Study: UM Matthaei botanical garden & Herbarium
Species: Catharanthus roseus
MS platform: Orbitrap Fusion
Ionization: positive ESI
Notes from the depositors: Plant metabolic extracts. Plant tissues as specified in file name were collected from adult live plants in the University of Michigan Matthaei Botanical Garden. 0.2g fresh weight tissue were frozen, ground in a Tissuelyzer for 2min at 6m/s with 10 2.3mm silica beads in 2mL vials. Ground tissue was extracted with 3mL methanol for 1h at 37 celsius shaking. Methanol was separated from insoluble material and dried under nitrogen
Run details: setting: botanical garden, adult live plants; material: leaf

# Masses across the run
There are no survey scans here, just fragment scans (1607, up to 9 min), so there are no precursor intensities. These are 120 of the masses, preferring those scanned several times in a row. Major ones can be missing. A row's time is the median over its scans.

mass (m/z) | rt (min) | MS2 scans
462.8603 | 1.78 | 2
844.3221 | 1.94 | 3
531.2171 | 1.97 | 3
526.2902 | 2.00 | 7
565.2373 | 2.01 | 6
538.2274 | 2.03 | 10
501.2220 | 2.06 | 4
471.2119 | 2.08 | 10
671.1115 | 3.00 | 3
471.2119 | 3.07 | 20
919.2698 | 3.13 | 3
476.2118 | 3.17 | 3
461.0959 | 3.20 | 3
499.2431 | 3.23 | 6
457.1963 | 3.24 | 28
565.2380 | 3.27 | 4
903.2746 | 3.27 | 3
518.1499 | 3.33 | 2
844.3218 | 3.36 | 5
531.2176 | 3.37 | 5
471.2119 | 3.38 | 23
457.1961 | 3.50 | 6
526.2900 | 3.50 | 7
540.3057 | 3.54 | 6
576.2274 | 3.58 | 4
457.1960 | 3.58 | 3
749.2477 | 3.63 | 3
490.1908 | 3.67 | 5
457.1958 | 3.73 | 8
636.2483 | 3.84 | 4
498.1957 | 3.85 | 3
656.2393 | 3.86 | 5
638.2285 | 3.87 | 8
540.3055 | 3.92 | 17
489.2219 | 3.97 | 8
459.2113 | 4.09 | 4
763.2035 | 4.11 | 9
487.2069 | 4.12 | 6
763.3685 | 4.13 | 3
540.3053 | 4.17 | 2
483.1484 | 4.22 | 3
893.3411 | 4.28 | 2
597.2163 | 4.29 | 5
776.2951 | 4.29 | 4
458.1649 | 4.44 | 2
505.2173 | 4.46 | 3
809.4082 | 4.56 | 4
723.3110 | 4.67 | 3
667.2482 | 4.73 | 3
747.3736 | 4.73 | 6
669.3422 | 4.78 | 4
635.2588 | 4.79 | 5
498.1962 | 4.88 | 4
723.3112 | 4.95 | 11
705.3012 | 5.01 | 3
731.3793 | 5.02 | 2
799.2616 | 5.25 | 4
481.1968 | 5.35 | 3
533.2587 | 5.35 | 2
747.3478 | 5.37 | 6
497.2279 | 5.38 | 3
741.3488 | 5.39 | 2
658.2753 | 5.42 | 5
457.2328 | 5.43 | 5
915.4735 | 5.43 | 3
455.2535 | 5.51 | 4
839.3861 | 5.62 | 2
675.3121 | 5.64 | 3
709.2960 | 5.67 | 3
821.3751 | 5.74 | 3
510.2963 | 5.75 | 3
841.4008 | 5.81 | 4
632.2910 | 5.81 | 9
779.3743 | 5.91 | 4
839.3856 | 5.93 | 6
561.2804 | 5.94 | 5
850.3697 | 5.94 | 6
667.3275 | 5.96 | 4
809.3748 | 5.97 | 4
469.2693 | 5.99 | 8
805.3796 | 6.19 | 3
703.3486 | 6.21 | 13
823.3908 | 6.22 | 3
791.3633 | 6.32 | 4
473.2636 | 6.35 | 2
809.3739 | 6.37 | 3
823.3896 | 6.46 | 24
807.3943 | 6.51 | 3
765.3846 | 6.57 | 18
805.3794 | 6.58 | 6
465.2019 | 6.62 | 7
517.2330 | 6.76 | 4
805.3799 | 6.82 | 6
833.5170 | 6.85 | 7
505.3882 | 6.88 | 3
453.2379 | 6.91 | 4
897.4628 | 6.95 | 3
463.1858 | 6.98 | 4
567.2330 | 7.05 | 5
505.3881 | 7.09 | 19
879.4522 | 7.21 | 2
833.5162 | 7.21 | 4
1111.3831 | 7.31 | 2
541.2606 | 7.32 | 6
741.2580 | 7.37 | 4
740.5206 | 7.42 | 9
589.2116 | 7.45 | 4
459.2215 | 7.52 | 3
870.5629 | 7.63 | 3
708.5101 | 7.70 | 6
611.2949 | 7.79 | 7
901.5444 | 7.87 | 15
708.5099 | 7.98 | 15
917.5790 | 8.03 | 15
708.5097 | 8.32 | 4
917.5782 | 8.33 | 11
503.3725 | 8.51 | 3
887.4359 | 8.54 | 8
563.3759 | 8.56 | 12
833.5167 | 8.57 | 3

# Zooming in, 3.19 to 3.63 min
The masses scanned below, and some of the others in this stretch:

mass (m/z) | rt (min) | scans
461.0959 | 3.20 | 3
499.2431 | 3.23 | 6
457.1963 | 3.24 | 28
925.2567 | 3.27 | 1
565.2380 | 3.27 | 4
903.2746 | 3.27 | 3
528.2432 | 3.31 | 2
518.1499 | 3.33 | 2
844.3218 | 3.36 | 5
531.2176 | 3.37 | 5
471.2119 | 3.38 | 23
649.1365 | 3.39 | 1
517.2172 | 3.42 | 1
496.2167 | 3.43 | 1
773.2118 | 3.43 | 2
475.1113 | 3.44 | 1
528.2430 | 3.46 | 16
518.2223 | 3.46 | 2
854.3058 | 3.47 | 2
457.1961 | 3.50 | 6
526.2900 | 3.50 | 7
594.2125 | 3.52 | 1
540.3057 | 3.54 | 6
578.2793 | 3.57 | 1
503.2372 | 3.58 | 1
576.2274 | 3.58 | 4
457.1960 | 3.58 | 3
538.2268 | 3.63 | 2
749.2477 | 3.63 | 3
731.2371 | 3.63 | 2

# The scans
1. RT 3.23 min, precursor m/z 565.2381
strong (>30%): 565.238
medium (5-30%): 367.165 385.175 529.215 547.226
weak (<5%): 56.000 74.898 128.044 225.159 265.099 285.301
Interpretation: Losses from the precursor: H2O to 547.226, C6H12O6 to 385.175. No formula scored well. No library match.

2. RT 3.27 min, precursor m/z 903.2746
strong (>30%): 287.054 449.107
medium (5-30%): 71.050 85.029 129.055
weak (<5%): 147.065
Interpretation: [M+H]+ of C39H50O24; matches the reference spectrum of CC1OC(OCC2OC(Oc3c(-c4ccc(O)cc4)oc4cc(OC5OC(CO)C(O)C(O)C5OC5OC(C)C(O)C(O)C5O)cc(O)c4c3=O)C(O)C(O)C2O)C(O)C(O)C1O. Isomers are not excluded. (Phenylpropanoids and polyketides / Flavonoids).
Peaks:
  m/z 71.050 C4H7O+
  m/z 85.029 C4H5O2+
  m/z 129.055 C6H9O3+
  m/z 147.065 C6H11O4+
  m/z 287.054 C15H11O6+
  m/z 449.107 C21H21O11+

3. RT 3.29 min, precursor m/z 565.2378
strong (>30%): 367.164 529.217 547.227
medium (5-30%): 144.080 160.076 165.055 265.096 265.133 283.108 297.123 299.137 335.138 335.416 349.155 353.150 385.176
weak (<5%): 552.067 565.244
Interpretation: Tentative composition C27H37N2O11+. (p = 0.71).
Peaks:
  m/z 160.076 C10H10NO+
  m/z 165.055 C9H9O3+
  m/z 265.096 C16H13N2O2+
  m/z 265.133 C17H17N2O+
  m/z 283.108 C16H15N2O3+
  m/z 297.123 C17H17N2O3+
  m/z 335.138 C17H21NO6+•
  m/z 353.150 C20H21N2O4+
  m/z 367.164 C21H23N2O4+
  m/z 385.176 C21H25N2O5+
  m/z 529.217 C27H33N2O9+
  m/z 547.227 C27H35N2O10+
  m/z 565.244 C27H37N2O11+ precursor

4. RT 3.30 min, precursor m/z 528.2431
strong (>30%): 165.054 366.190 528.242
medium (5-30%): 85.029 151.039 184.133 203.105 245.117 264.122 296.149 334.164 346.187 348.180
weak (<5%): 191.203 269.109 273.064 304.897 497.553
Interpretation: Ion C25H38NO11+, likely [M+H]+ of C25H37NO11; structure open. (p = 0.88).
Structure candidates for C25H37NO11 [M+H]+, most likely first:
  C=CC1C(OC2OC(CO)C(O)C(O)C2O)OC=C(C(=O)OC)C1C=CC1CCCN1CCCC(=O)O (in silico) 0.12
  none of these 0.88
Peaks:
  m/z 85.029 C4H5O2+
  m/z 151.039 C8H7O3+
  m/z 165.054 C9H9O3+
  m/z 184.133 C10H18NO2+
  m/z 245.117 C15H17O3+
  m/z 264.122 C14H18NO4+
  m/z 296.149 C15H22NO5+
  m/z 334.164 C18H24NO5+
  m/z 346.187 C16H28NO7+
  m/z 348.180 C19H26NO5+
  m/z 366.190 C19H28NO6+
  m/z 528.242 C25H38NO11+ precursor

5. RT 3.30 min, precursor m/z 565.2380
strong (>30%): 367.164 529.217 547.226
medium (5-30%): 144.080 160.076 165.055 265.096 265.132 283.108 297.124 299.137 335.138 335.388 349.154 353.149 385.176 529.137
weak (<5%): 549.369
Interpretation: Tentative composition C27H37N2O11+. (p = 0.71).
Peaks:
  m/z 144.080 C10H10N+
  m/z 160.076 C10H10NO+
  m/z 165.055 C9H9O3+
  m/z 265.096 C16H13N2O2+
  m/z 265.132 C14H19NO4+•
  m/z 283.108 C16H15N2O3+
  m/z 297.124 C17H17N2O3+
  m/z 335.138 C17H21NO6+•
  m/z 353.149 C20H21N2O4+
  m/z 385.176 C21H25N2O5+
  m/z 529.217 C27H33N2O9+

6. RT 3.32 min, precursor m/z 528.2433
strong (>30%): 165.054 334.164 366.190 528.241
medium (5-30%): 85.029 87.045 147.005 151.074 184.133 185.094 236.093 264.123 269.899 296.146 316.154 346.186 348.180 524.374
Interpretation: Ion C25H38NO11+, likely [M+H]+ of C25H37NO11; structure open. (p = 0.87).
Structure candidates for C25H37NO11 [M+H]+, most likely first:
  C=CC1C(OC2OC(CO)C(O)C(O)C2O)OC=C(C(=O)OC)C1C=CC1CCCN1CCCC(=O)O (in silico) 0.12
  none of these 0.88
Peaks:
  m/z 85.029 C4H5O2+
  m/z 87.045 C4H7O2+
  m/z 165.054 C9H9O3+
  m/z 184.133 C10H18NO2+
  m/z 236.093 C12H14NO4+
  m/z 264.123 C14H18NO4+
  m/z 316.154 C18H22NO4+
  m/z 334.164 C18H24NO5+
  m/z 346.186 C16H28NO7+
  m/z 348.180 C19H26NO5+
  m/z 528.241 C25H38NO11+ precursor

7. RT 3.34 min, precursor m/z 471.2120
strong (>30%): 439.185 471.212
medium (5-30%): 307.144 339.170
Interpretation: Ion C25H31N2O7+, likely [M+H]+ of C25H30N2O7; structure open. (p = 0.99). Likely class: Strychnos alkaloids.
Structure candidates for C25H30N2O7 [M+H]+, most likely first:
  CC=C1CN2CCC34C(=C(C(=O)OC)C1CC23)Nc1c(OC2OCC(O)C(O)C2O)cccc14 0.16
  none of these 0.84
Peaks:
  m/z 307.144 C19H19N2O2+
  m/z 339.170 C20H23N2O3+
  m/z 439.185 C24H27N2O6+
  m/z 471.212 C25H31N2O7+ precursor

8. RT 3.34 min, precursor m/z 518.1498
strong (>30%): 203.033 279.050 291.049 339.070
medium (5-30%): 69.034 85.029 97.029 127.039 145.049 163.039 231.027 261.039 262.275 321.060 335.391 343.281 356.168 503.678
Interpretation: Ion C21H28NO14+, likely [M+NH4]+ of C21H24O14; structure open. (p = 0.97).
Peaks:
  m/z 69.034 C4H5O+
  m/z 85.029 C4H5O2+
  m/z 97.029 C5H5O2+
  m/z 127.039 C6H7O3+
  m/z 145.049 C6H9O4+
  m/z 163.039 C9H7O3+
  m/z 203.033 C11H7O4+
  m/z 261.039 C13H9O6+
  m/z 279.050 C13H11O7+
  m/z 291.049 C14H11O7+
  m/z 321.060 C15H13O8+
  m/z 339.070 C15H15O9+

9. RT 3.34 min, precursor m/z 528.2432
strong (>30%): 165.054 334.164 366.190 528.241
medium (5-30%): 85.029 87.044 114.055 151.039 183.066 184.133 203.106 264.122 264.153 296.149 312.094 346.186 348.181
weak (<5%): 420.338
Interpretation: Ion C25H38NO11+, likely [M+H]+ of C25H37NO11; structure open. (p = 0.88).
Structure candidates for C25H37NO11 [M+H]+, most likely first:
  C=CC1C(OC2OC(CO)C(O)C(O)C2O)OC=C(C(=O)OC)C1C=CC1CCCN1CCCC(=O)O (in silico) 0.12
  none of these 0.88
Peaks:
  m/z 85.029 C4H5O2+
  m/z 87.044 C4H7O2+
  m/z 114.055 C5H8NO2+
  m/z 151.039 C8H7O3+
  m/z 165.054 C9H9O3+
  m/z 183.066 C9H11O4+
  m/z 184.133 C10H18NO2+
  m/z 203.106 C13H15O2+
  m/z 264.122 C14H18NO4+
  m/z 296.149 C15H22NO5+
  m/z 312.094 C10H18NO10+
  m/z 334.164 C18H24NO5+
  m/z 346.186 C16H28NO7+
  m/z 348.181 C19H26NO5+
  m/z 366.190 C19H28NO6+
  m/z 528.241 C25H38NO11+ precursor

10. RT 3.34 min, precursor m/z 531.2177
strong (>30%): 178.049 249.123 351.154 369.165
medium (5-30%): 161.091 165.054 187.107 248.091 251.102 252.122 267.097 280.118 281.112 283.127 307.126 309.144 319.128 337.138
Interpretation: Losses from the precursor: C6H10O5 to 369.165, C6H12O6 to 351.154. Small ions: 161.091 C6H13N2O3+. Formula candidates: C23H35N2O12+, score 0.42. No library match.

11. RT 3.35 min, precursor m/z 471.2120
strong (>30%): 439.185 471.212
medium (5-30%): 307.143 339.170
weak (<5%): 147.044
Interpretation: Ion C25H31N2O7+, likely [M+H]+ of C25H30N2O7; structure open. (p = 0.99). Likely class: Strychnos alkaloids.
Structure candidates for C25H30N2O7 [M+H]+, most likely first:
  CC=C1CN2CCC34C(=C(C(=O)OC)C1CC23)Nc1c(OC2OCC(O)C(O)C2O)cccc14 0.16
  none of these 0.84
Peaks:
  m/z 307.143 C19H19N2O2+
  m/z 339.170 C20H23N2O3+
  m/z 439.185 C24H27N2O6+
  m/z 471.212 C25H31N2O7+ precursor

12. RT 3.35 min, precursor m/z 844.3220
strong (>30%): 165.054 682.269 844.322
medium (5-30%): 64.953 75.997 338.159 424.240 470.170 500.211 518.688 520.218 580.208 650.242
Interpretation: Losses from the precursor: C6H10O5 to 682.269, C12H20O10 to 520.218. No formula scored well. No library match.

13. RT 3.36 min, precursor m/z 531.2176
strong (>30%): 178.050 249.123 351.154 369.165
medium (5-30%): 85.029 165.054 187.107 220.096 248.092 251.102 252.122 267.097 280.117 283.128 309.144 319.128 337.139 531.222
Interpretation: Tentative composition C23H35N2O12+. Another ion of the same compound would help confirm this. (p = 0.53).
Peaks:
  m/z 85.029 C4H5O2+
  m/z 165.054 C9H9O3+
  m/z 178.050 C9H8NO3+
  m/z 187.107 C8H15N2O3+
  m/z 220.096 C12H14NO3+
  m/z 248.092 C13H14NO4+
  m/z 249.123 C13H17N2O3+
  m/z 252.122 C13H18NO4+
  m/z 267.097 C12H15N2O5+
  m/z 280.117 C14H18NO5+
  m/z 283.128 C13H19N2O5+
  m/z 309.144 C15H21N2O5+
  m/z 319.128 C16H19N2O5+
  m/z 337.139 C16H21N2O6+
  m/z 351.154 C17H23N2O6+
  m/z 369.165 C17H25N2O7+
  m/z 531.222 C23H35N2O12+ precursor

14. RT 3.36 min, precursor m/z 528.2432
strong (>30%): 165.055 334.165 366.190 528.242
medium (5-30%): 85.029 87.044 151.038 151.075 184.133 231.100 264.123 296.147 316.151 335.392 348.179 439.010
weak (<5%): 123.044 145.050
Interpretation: Ion C25H38NO11+, likely [M+H]+ of C25H37NO11; structure open. (p = 0.88).
Structure candidates for C25H37NO11 [M+H]+, most likely first:
  C=CC1C(OC2OC(CO)C(O)C(O)C2O)OC=C(C(=O)OC)C1C=CC1CCCN1CCCC(=O)O (in silico) 0.12
  none of these 0.88
Peaks:
  m/z 85.029 C4H5O2+
  m/z 87.044 C4H7O2+
  m/z 123.044 C7H7O2+
  m/z 145.050 C6H9O4+
  m/z 151.075 C9H11O2+
  m/z 165.055 C9H9O3+
  m/z 184.133 C10H18NO2+
  m/z 264.123 C14H18NO4+
  m/z 334.165 C18H24NO5+
  m/z 366.190 C19H28NO6+
  m/z 528.242 C25H38NO11+ precursor

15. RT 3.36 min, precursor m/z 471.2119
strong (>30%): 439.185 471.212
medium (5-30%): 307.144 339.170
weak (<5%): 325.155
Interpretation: Ion C25H31N2O7+, likely [M+H]+ of C25H30N2O7; structure open. (p = 0.99). Likely class: Strychnos alkaloids.
Structure candidates for C25H30N2O7 [M+H]+, most likely first:
  CC=C1CN2CCC34C(=C(C(=O)OC)C1CC23)Nc1c(OC2OCC(O)C(O)C2O)cccc14 0.16
  none of these 0.84
Peaks:
  m/z 307.144 C19H19N2O2+
  m/z 339.170 C20H23N2O3+
  m/z 439.185 C24H27N2O6+
  m/z 471.212 C25H31N2O7+ precursor

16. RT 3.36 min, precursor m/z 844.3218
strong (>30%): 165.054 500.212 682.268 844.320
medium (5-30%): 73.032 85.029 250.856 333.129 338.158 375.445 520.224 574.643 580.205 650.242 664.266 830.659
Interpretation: Losses from the precursor: C6H10O5 to 682.268. Small ions: 85.029 C4H5O2+. No formula scored well. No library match.

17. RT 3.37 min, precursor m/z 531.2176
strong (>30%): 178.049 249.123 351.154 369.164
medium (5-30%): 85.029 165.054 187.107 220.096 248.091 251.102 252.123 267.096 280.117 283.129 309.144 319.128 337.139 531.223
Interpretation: Losses from the precursor: C6H10O5 to 369.164, C6H12O6 to 351.154. Small ions: 85.029 C4H5O2+. Formula candidates: C23H35N2O12+, score 0.43. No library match.

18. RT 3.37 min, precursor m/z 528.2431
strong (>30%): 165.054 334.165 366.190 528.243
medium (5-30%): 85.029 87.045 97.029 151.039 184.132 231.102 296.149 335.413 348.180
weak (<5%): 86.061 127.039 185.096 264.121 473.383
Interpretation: Ion C25H38NO11+, likely [M+H]+ of C25H37NO11; structure open. (p = 0.88).
Structure candidates for C25H37NO11 [M+H]+, most likely first:
  C=CC1C(OC2OC(CO)C(O)C(O)C2O)OC=C(C(=O)OC)C1C=CC1CCCN1CCCC(=O)O (in silico) 0.12
  none of these 0.88
Peaks:
  m/z 85.029 C4H5O2+
  m/z 86.061 C4H8NO+
  m/z 87.045 C4H7O2+
  m/z 97.029 C5H5O2+
  m/z 127.039 C6H7O3+
  m/z 151.039 C8H7O3+
  m/z 165.054 C9H9O3+
  m/z 185.096 C13H13O+
  m/z 231.102 C14H15O3+
  m/z 296.149 C15H22NO5+
  m/z 334.165 C18H24NO5+
  m/z 348.180 C19H26NO5+
  m/z 366.190 C19H28NO6+
  m/z 528.243 C25H38NO11+ precursor

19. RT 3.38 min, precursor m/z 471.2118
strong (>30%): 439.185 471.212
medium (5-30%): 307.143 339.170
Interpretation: Ion C25H31N2O7+, likely [M+H]+ of C25H30N2O7; structure open. (p = 0.99). Likely class: Strychnos alkaloids.
Structure candidates for C25H30N2O7 [M+H]+, most likely first:
  CC=C1CN2CCC34C(=C(C(=O)OC)C1CC23)Nc1c(OC2OCC(O)C(O)C2O)cccc14 0.16
  none of these 0.84
Peaks:
  m/z 307.143 C19H19N2O2+
  m/z 339.170 C20H23N2O3+
  m/z 439.185 C24H27N2O6+
  m/z 471.212 C25H31N2O7+ precursor

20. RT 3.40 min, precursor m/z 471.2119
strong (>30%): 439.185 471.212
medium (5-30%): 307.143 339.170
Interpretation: Ion C25H31N2O7+, likely [M+H]+ of C25H30N2O7; structure open. (p = 0.99). Likely class: Strychnos alkaloids.
Structure candidates for C25H30N2O7 [M+H]+, most likely first:
  CC=C1CN2CCC34C(=C(C(=O)OC)C1CC23)Nc1c(OC2OCC(O)C(O)C2O)cccc14 0.16
  none of these 0.84
Peaks:
  m/z 307.143 C19H19N2O2+
  m/z 339.170 C20H23N2O3+
  m/z 439.185 C24H27N2O6+
  m/z 471.212 C25H31N2O7+ precursor

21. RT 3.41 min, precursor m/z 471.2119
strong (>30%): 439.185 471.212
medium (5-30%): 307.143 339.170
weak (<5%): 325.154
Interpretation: Ion C25H31N2O7+, likely [M+H]+ of C25H30N2O7; structure open. (p = 0.99). Likely class: Strychnos alkaloids.
Structure candidates for C25H30N2O7 [M+H]+, most likely first:
  CC=C1CN2CCC34C(=C(C(=O)OC)C1CC23)Nc1c(OC2OCC(O)C(O)C2O)cccc14 0.16
  none of these 0.84
Peaks:
  m/z 307.143 C19H19N2O2+
  m/z 339.170 C20H23N2O3+
  m/z 439.185 C24H27N2O6+
  m/z 471.212 C25H31N2O7+ precursor

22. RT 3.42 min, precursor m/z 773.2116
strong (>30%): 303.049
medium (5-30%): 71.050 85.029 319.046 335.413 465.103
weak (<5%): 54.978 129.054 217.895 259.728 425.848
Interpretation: Ion C33H41O21+, likely [M+H]+ of C33H40O21; structure open. (p = 0.99). Likely class: Flavonoids.
Structure candidates for C33H40O21 [M+H]+, most likely first:
  CC1OC(OC2C(Oc3c(-c4ccc(O)c(O)c4)oc4cc(OC5OC(CO)C(O)C(O)C5O)cc(O)c4c3=O)OC(CO)C(O)C2O)C(O)C(O)C1O 0.08
  CC1OC(OCC2OC(Oc3c(-c4ccc(O)cc4)oc4cc(O)c(OC5OC(CO)C(O)C(O)C5O)c(O)c4c3=O)C(O)C(O)C2O)C(O)C(O)C1O 0.04
  CC1OC(OCC2OC(Oc3cc(O)c4c(=O)c(OC5OC(CO)C(O)C(O)C5O)c(-c5ccc(O)c(O)c5)oc4c3)C(O)C(O)C2O)C(O)C(O)C1O 0.03
  none of these 0.85
Peaks:
  m/z 71.050 C4H7O+
  m/z 85.029 C4H5O2+
  m/z 129.054 C6H9O3+
  m/z 303.049 C15H11O7+
  m/z 319.046 C15H11O8+
  m/z 465.103 C21H21O12+

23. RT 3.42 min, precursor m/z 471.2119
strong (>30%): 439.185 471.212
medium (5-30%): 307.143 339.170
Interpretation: Ion C25H31N2O7+, likely [M+H]+ of C25H30N2O7; structure open. (p = 0.99). Likely class: Strychnos alkaloids.
Structure candidates for C25H30N2O7 [M+H]+, most likely first:
  CC=C1CN2CCC34C(=C(C(=O)OC)C1CC23)Nc1c(OC2OCC(O)C(O)C2O)cccc14 0.16
  none of these 0.84
Peaks:
  m/z 307.143 C19H19N2O2+
  m/z 339.170 C20H23N2O3+
  m/z 439.185 C24H27N2O6+
  m/z 471.212 C25H31N2O7+ precursor

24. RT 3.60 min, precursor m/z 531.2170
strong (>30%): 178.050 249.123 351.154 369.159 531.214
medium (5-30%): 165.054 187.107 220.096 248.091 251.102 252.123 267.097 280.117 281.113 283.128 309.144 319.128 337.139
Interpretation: Tentative composition C23H35N2O12+. Another ion of the same compound would help confirm this. (p = 0.62).
Peaks:
  m/z 165.054 C9H9O3+
  m/z 178.050 C9H8NO3+
  m/z 187.107 C8H15N2O3+
  m/z 220.096 C12H14NO3+
  m/z 248.091 C13H14NO4+
  m/z 249.123 C13H17N2O3+
  m/z 251.102 C12H15N2O4+
  m/z 252.123 C13H18NO4+
  m/z 267.097 C12H15N2O5+
  m/z 280.117 C14H18NO5+
  m/z 281.113 C13H17N2O5+
  m/z 283.128 C13H19N2O5+
  m/z 309.144 C15H21N2O5+
  m/z 319.128 C16H19N2O5+
  m/z 337.139 C16H21N2O6+
  m/z 351.154 C17H23N2O6+
  m/z 369.159 C21H23NO5+•
  m/z 531.214 C23H35N2O12+ precursor

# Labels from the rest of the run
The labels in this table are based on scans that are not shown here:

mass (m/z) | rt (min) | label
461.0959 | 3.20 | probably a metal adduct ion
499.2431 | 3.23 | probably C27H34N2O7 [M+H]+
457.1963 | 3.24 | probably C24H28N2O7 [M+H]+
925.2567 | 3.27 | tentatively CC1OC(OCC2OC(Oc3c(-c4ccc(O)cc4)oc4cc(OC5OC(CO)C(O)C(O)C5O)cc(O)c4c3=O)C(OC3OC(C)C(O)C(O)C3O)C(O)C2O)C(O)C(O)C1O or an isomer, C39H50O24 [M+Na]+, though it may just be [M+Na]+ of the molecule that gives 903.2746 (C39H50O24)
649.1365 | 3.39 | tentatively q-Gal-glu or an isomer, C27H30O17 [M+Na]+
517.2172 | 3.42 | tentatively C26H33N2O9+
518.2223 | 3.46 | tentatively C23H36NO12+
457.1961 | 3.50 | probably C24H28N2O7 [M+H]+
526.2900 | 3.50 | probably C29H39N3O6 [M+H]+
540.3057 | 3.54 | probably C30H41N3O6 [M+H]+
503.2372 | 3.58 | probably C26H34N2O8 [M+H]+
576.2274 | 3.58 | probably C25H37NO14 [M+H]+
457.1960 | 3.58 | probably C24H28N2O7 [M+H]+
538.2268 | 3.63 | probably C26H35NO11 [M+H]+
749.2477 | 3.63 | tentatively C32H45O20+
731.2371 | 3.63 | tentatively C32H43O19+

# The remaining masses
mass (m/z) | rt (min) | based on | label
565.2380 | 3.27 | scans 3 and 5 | tentatively C27H37N2O11+
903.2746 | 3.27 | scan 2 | putatively CC1OC(OCC2OC(Oc3c(-c4ccc(O)cc4)oc4cc(OC5OC(CO)C(O)C(O)C5OC5OC(C)C(O)C(O)C5O)cc(O)c4c3=O)C(O)C(O)C2O)C(O)C(O)C1O or an isomer, C39H50O24 [M+H]+
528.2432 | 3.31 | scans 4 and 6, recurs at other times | probably C25H37NO11 [M+H]+ (perhaps background, or a peak's tail)
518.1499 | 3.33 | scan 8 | probably C21H24O14 [M+NH4]+
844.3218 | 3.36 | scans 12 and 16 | no label
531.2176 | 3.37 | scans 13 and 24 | tentatively C23H35N2O12+
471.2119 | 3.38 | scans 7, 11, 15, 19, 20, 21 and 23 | probably C25H30N2O7 [M+H]+
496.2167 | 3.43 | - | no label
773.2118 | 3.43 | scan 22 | probably C33H40O21 [M+H]+
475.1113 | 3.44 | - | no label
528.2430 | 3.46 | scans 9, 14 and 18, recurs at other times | probably C25H37NO11 [M+H]+ (perhaps background, or a peak's tail)
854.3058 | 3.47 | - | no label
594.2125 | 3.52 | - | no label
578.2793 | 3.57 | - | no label